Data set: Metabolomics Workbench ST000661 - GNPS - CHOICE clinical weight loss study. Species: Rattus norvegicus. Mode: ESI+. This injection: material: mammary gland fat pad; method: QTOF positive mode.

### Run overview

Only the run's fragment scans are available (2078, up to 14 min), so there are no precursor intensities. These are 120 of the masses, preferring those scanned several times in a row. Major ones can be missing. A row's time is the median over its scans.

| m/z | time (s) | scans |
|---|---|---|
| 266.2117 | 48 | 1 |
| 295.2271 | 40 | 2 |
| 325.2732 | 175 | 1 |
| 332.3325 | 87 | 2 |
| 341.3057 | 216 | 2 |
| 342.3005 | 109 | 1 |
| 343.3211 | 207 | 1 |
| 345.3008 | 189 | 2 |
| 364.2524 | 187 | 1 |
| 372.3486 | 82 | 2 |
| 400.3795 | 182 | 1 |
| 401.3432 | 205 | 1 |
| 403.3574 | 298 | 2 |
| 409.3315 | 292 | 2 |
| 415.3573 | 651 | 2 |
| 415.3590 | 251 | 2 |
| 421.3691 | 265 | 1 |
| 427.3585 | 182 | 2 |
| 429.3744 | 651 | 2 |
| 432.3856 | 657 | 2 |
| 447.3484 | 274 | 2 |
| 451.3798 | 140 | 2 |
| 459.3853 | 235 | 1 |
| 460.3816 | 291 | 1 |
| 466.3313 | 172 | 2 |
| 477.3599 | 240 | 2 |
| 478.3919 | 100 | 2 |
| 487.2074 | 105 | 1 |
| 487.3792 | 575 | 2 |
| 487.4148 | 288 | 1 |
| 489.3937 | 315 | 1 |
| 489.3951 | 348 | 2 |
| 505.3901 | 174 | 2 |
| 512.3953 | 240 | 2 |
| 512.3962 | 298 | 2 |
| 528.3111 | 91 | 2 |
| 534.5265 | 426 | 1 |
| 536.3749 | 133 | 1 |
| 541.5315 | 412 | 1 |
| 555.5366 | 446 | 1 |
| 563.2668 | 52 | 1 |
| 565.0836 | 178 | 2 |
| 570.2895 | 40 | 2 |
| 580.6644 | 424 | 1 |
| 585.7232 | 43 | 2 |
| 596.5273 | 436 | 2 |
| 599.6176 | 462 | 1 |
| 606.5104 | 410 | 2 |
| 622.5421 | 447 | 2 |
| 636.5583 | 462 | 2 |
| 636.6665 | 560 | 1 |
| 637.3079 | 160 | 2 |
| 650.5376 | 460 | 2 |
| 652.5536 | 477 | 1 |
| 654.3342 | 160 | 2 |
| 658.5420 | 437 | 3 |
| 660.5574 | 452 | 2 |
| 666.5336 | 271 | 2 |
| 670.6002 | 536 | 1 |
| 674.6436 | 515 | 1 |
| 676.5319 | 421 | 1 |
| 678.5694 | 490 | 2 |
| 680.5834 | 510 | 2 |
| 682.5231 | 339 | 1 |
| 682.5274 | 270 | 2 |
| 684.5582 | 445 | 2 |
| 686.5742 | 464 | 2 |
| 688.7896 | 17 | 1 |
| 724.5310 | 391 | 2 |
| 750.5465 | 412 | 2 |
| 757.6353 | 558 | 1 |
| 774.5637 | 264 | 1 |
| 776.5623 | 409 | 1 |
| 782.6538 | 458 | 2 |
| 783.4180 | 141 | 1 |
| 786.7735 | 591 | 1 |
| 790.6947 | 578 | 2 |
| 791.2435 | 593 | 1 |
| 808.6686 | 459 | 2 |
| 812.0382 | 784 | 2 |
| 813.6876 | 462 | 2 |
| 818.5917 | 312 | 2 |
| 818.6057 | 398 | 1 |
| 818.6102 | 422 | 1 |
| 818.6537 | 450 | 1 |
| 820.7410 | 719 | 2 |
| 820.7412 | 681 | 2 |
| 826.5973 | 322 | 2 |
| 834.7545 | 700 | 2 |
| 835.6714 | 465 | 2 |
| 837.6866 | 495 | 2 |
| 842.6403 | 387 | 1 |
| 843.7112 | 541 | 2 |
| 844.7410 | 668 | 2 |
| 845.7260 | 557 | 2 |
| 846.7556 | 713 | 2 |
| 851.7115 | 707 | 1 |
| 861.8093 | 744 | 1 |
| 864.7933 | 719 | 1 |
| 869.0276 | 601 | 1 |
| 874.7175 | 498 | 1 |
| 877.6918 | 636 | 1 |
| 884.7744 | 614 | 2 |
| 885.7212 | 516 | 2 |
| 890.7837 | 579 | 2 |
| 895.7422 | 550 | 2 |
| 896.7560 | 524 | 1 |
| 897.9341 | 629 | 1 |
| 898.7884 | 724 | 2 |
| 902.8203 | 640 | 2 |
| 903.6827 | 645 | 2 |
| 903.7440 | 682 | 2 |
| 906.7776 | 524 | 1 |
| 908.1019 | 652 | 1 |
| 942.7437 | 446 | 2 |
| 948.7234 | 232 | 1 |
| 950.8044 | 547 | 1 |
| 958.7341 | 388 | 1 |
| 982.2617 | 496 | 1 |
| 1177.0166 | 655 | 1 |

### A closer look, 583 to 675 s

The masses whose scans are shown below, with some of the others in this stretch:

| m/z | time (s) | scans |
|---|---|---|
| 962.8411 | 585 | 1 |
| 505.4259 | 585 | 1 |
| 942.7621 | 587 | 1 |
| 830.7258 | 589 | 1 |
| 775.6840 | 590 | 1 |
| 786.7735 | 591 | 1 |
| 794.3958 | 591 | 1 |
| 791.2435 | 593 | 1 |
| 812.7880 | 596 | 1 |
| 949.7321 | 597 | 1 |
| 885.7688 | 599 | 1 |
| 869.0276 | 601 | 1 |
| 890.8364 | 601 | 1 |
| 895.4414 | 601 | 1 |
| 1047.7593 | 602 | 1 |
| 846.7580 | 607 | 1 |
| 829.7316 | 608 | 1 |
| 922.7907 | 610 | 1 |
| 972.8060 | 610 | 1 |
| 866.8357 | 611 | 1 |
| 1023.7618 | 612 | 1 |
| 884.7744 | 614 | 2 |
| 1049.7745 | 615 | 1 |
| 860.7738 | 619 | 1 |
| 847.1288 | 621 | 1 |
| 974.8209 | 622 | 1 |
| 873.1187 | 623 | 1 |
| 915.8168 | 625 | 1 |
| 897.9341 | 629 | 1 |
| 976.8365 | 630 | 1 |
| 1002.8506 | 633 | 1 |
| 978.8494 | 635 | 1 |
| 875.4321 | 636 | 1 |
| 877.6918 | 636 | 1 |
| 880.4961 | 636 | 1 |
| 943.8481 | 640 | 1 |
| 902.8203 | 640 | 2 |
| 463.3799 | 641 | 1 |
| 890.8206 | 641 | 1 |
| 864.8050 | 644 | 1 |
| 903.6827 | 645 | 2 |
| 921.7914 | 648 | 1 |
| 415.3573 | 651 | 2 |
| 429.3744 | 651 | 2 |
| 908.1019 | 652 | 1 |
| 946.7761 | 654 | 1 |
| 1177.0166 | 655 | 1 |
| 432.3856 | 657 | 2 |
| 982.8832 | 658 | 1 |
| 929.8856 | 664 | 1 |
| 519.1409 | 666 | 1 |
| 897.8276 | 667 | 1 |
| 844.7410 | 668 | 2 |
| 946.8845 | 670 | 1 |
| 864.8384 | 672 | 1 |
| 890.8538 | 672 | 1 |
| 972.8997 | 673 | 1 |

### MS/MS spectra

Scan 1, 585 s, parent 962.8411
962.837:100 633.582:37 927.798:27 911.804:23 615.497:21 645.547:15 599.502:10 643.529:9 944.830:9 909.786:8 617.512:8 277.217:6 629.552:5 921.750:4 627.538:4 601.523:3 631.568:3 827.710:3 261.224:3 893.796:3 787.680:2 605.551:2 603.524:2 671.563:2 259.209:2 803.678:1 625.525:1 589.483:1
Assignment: Ion formula C59H112NO8+; adduct and structure open.

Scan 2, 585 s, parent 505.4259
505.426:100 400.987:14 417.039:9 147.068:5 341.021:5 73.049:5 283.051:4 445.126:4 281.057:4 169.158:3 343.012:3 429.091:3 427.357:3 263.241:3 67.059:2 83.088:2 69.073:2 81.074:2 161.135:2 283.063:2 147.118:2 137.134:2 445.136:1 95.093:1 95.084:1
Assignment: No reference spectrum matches. No confident formula. Fragments with one fitting formula: 147.118 C11H15+, 137.134 C10H17+.

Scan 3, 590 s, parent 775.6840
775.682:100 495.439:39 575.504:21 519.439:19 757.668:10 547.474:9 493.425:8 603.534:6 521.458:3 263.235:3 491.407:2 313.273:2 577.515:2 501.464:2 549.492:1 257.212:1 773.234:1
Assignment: C49H91O6+; most likely C49H90O6 as [M+H]+. No structure assigned. Confidence 0.99. Class: Glycerolipids.
Peak formulas, by exact mass:
775.682 = C49H91O6+ precursor
757.668 = C49H89O5+ loss of H2O
603.534 = C39H71O4+
575.504 = C37H67O4+
547.474 = C35H63O4+
521.458 = C33H61O4+
495.439 = C31H59O4+
493.425 = C31H57O4+
313.273 = C19H37O3+

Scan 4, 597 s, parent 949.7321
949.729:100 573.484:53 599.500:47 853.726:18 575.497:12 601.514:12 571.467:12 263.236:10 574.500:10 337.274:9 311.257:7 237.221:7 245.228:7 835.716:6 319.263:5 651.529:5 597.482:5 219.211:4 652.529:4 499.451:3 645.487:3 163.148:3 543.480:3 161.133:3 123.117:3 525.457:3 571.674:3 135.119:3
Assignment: Best ion formula, uncertain: C61H98NaO6+.
Peak formulas, by exact mass:
949.729 = C61H98NaO6+ precursor
599.500 = C37H68NaO4+
574.500 = C37H66O4+•
573.484 = C35H66NaO4+
543.480 = C36H63O3+
263.236 = C16H32NaO+
245.228 = C18H29+
237.221 = C16H29O+
219.211 = C16H27+
163.148 = C12H19+
161.133 = C12H17+
123.117 = C9H15+

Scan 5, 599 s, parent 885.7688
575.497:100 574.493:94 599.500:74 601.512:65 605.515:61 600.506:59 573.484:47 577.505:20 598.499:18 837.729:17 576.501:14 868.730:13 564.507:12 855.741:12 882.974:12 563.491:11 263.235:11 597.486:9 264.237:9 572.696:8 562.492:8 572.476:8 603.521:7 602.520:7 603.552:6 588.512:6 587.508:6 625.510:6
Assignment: Best ion formula, uncertain: C55H101N2O6+. Another ion of the same compound would help confirm this. Confidence 0.58.
Peak formulas, by exact mass:
605.515 = C38H69O5+
602.520 = C38H68NO4+
601.512 = C38H67NO4+•
599.500 = C34H67N2O6+
598.499 = C39H66O4+•
597.486 = C34H65N2O6+
587.508 = C38H67O4+
577.505 = C36H67NO4+•
573.484 = C32H65N2O6+
563.491 = C35H65NO4+•
263.235 = C13H31N2O3+

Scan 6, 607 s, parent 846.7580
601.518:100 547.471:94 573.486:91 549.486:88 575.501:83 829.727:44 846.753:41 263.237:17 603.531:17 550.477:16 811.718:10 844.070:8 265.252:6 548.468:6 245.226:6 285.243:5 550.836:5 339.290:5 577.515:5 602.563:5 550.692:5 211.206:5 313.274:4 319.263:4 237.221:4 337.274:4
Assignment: Level 3: TG 50:3 | C53H96O6 | [M+NH4]+. Sum composition; the individual chains are not resolved.
Peak formulas, by exact mass:
846.753 = C53H100NO6+ precursor
829.727 = C53H97O6+ loss of NH3
811.718 = C53H95O5+ loss of H2O + NH3
601.518 = C39H69O4+
548.468 = C34H62NO4+
547.471 = C35H63O4+
339.290 = C21H39O3+
337.274 = C21H37O3+
319.263 = C21H35O2+
313.274 = C19H37O3+
285.243 = C17H33O3+
265.252 = C18H33O+
263.237 = C18H31O+
245.226 = C18H29+
237.221 = C16H29O+
211.206 = C14H27O+

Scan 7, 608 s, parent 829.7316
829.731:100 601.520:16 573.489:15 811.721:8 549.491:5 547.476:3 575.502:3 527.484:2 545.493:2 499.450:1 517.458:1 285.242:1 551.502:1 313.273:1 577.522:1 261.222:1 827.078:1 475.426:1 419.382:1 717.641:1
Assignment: Comes out with scan 6, and together they fit one molecule, C53H96O6, as [M+NH4]+ there and [M+H]+ here. So this ion is probably C53H97O6+.
Peak formulas, by exact mass:
829.731 = C53H97O6+ precursor
811.721 = C53H95O5+ loss of H2O
601.520 = C39H69O4+
577.522 = C37H69O4+
575.502 = C37H67O4+
573.489 = C37H65O4+
549.491 = C35H65O4+
547.476 = C35H63O4+
545.493 = C36H65O3+
527.484 = C36H63O2+
499.450 = C34H59O2+
313.273 = C19H37O3+
285.242 = C17H33O3+
261.222 = C18H29O+

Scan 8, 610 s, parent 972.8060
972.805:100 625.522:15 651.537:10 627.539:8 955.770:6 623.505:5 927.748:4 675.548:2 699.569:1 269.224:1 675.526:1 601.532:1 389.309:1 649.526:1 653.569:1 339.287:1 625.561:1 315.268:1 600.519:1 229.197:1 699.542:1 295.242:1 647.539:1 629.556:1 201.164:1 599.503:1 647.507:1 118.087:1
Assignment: Ion formula C63H106NO6+; adduct and structure open. Confidence 0.97. Class: Glycerolipids.
Peak formulas, by exact mass:
972.805 = C63H106NO6+ precursor
927.748 = C61H99O6+ loss of C2H7N
675.548 = C41H73NO6+•
653.569 = C47H73O+
651.537 = C43H71O4+
647.539 = C44H71O3+
647.507 = C43H67O4+
625.522 = C41H69O4+
623.505 = C41H67O4+
599.503 = C39H67O4+
315.268 = C22H35O+
295.242 = C22H31+
201.164 = C15H21+

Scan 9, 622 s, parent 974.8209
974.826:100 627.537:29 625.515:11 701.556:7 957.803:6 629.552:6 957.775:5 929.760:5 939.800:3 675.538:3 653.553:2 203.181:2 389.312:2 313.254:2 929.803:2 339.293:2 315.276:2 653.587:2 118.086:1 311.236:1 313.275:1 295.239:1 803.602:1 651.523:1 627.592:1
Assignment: C63H108NO6+; most likely C63H104O6 as [M+NH4]+. No structure assigned. Confidence 0.98. Class: Glycerolipids.
Peak formulas, by exact mass:
974.826 = C63H108NO6+ precursor
929.803 = C62H105O5+ loss of CH3NO
929.760 = C61H101O6+ loss of C2H7N
701.556 = C47H73O4+
675.538 = C45H71O4+
653.587 = C44H77O3+
653.553 = C43H73O4+
629.552 = C41H73O4+
627.537 = C41H71O4+
313.275 = C19H37O3+
313.254 = C22H33O+
311.236 = C22H31O+
203.181 = C15H23+

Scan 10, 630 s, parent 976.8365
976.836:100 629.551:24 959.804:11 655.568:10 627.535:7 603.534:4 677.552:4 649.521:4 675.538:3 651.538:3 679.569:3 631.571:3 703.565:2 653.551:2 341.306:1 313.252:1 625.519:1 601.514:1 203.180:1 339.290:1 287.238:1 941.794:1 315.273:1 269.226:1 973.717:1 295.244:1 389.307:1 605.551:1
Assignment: Best ion formula, uncertain: C63H110NO6+.
Peak formulas, by exact mass:
976.836 = C63H110NO6+ precursor
959.804 = C63H107O6+ loss of NH3
703.565 = C47H75O4+
679.569 = C45H75O4+
677.552 = C45H73O4+
675.538 = C45H71O4+
655.568 = C43H75O4+
653.551 = C43H73O4+
651.538 = C43H71O4+
649.521 = C43H69O4+
629.551 = C41H73O4+
627.535 = C41H71O4+
625.519 = C41H69O4+
603.534 = C39H71O4+
341.306 = C21H41O3+
313.252 = C22H33O+

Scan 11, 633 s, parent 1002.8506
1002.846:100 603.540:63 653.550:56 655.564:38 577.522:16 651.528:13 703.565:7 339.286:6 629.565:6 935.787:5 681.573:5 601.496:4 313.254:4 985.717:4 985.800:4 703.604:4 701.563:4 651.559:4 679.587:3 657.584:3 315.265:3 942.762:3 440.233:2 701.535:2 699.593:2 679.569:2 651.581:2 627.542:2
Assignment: Ion formula C65H112NO6+; adduct and structure open. Confidence 0.95. Class: Glycerolipids.
Peak formulas, by exact mass:
1002.846 = C65H112NO6+ precursor
935.787 = C64H103O4+
703.604 = C48H79O3+
703.565 = C47H75O4+
679.587 = C42H79O6+
657.584 = C43H77O4+
655.564 = C43H75O4+
653.550 = C43H73O4+
651.559 = C40H75O6+
629.565 = C45H73O+
577.522 = C37H69O4+
313.254 = C22H33O+

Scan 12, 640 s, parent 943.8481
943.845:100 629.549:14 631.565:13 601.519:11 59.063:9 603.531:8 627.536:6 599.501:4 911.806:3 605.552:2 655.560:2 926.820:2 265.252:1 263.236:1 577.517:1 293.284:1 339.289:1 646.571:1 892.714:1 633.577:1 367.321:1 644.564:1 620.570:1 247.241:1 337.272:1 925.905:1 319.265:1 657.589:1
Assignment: Ion formula C59H111N2O6+; adduct and structure open. Another ion of the same compound would help confirm this. Confidence 0.98.
Peak formulas, by exact mass:
943.845 = C59H111N2O6+ precursor
926.820 = C59H108NO6+ loss of NH3
655.560 = C38H75N2O6+
644.564 = C41H74NO4+
633.577 = C36H77N2O6+
605.552 = C39H73O4+
603.531 = C34H71N2O6+
599.501 = C34H67N2O6+
367.321 = C23H43O3+
339.289 = C21H39O3+
337.272 = C16H37N2O5+
319.265 = C21H35O2+
293.284 = C20H37O+
265.252 = C18H33O+

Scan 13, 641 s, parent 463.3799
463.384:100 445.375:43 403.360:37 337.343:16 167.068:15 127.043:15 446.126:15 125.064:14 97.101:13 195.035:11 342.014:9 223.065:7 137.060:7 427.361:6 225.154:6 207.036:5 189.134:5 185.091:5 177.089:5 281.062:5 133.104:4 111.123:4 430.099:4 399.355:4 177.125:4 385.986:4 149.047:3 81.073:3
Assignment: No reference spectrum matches. No confident formula. Losses from the precursor: C2H4O2 to 403.360. Fragments with one fitting formula: 97.101 C7H13+.

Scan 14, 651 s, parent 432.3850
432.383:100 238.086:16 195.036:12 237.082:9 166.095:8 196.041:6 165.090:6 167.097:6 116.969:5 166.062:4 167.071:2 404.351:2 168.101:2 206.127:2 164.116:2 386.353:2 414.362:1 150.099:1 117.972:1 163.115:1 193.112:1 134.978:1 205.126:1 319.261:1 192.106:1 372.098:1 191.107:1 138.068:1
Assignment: Best ion formula, uncertain: C28H50NO2+. Another ion of the same compound would help confirm this.

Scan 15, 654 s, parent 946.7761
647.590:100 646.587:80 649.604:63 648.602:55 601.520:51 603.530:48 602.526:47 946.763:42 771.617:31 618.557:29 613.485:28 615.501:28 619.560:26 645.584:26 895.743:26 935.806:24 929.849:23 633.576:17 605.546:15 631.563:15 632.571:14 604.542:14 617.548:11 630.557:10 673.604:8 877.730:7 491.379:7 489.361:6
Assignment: Best ion formula, uncertain: C57H104NO9+. A better scan would help confirm this. Confidence 0.78.
Peak formulas, by exact mass:
946.763 = C57H104NO9+ precursor
771.617 = C48H83O7+
647.590 = C41H77NO4+•
645.584 = C42H77O4+
618.557 = C40H74O4+•
615.501 = C39H67O5+
613.485 = C39H65O5+
604.542 = C39H72O4+•
602.526 = C39H70O4+•
601.520 = C39H69O4+
489.361 = C30H49O5+

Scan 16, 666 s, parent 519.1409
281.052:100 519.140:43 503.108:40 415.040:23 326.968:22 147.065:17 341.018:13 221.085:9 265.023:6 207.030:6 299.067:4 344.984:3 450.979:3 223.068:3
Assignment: Reads as siloxane background ion. Confidence 0.95.

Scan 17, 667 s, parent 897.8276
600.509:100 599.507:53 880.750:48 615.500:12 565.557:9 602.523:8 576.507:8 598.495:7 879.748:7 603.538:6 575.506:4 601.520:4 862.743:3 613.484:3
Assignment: Best ion formula, uncertain: C59H109O5+. Another ion of the same compound would help confirm this.

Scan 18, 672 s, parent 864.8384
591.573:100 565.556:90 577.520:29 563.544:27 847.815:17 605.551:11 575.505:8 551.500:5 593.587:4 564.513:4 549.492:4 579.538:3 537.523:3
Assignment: Best ion formula, uncertain: C55H110NO5+.
Peak formulas, by exact mass:
847.815 = C55H107O5+ loss of NH3
593.587 = C39H77O3+
591.573 = C39H75O3+
565.556 = C37H73O3+
563.544 = C37H71O3+

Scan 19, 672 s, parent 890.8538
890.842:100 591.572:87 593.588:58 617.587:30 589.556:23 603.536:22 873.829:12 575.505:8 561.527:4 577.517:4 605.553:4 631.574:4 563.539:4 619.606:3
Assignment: Best ion formula, uncertain: C57H112NO5+.
Peak formulas, by exact mass:
873.829 = C57H109O5+ loss of NH3
617.587 = C41H77O3+
605.553 = C39H73O4+
593.588 = C39H77O3+
591.572 = C39H75O3+
589.556 = C39H73O3+
577.517 = C37H69O4+
563.539 = C37H71O3+
561.527 = C37H69O3+

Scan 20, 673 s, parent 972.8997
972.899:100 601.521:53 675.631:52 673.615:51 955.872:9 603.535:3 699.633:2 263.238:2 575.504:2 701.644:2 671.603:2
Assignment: triacylglycerol; TG 59:3; C62H114O6; [M+NH4]+. Sum composition; the individual chains are not resolved.
Peak formulas, by exact mass:
972.899 = C62H118NO6+ precursor
955.872 = C62H115O6+ loss of NH3
675.631 = C44H83O4+
673.615 = C44H81O4+
603.535 = C39H71O4+
601.521 = C39H69O4+

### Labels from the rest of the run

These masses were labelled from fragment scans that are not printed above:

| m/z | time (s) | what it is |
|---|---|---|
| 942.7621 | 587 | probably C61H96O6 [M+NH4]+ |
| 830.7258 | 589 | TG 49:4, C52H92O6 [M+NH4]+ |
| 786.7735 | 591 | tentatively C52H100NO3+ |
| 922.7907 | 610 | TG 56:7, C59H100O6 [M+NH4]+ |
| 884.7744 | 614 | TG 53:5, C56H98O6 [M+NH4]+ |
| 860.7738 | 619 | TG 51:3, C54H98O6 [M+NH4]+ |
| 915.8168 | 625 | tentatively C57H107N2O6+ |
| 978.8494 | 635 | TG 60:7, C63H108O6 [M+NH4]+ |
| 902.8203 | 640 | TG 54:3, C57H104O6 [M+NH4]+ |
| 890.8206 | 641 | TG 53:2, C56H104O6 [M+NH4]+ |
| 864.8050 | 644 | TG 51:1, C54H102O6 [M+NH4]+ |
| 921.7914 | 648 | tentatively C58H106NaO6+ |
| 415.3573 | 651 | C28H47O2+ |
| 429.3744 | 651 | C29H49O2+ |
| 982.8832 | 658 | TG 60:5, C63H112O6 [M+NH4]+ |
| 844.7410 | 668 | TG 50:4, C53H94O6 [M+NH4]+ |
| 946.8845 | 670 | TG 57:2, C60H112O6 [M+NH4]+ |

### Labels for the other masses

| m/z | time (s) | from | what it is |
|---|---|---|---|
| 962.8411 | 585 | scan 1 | probably C59H112NO8+ |
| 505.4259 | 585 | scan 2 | no label |
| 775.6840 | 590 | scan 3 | probably C49H90O6 [M+H]+ |
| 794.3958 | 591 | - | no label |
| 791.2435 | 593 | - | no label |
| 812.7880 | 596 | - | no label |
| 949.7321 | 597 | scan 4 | tentatively C61H98NaO6+ |
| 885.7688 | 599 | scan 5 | tentatively C55H101N2O6+ |
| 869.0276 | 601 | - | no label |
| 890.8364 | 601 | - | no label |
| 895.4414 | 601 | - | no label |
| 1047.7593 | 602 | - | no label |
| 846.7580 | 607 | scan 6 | TG 50:3, C53H96O6 [M+NH4]+ |
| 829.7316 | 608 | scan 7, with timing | probably [M+H]+ of the molecule that gives 846.7580 (TG 50:3) |
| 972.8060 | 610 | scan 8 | C63H106NO6+ |
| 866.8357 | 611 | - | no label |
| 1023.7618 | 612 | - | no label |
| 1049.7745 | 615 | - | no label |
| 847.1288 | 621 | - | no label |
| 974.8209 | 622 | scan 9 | probably C63H104O6 [M+NH4]+ |
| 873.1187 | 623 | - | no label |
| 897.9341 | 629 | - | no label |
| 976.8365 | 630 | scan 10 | tentatively C63H110NO6+ |
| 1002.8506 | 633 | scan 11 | C65H112NO6+ |
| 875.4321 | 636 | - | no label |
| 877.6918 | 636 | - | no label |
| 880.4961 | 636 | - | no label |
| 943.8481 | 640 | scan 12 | probably C59H111N2O6+ |
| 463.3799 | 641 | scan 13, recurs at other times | no label (perhaps background, or a peak's tail) |
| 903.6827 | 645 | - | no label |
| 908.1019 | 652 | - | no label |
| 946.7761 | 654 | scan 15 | tentatively C57H104NO9+ |
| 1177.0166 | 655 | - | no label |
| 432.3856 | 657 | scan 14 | tentatively C28H50NO2+ |
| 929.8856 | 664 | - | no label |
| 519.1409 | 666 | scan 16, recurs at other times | probably a siloxane background ion (perhaps background, or a peak's tail) |
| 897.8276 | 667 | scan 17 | tentatively C59H109O5+ |
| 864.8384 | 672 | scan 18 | tentatively C55H110NO5+ |
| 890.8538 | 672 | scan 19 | tentatively C57H112NO5+ |
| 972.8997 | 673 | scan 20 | TG 59:3, C62H114O6 [M+NH4]+ |

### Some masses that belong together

- At 607 s, 2 masses probably come from one molecule, TG 50:3 (C53H96O6): 846.7580 [M+NH4]+ and 829.7316 [M+H]+.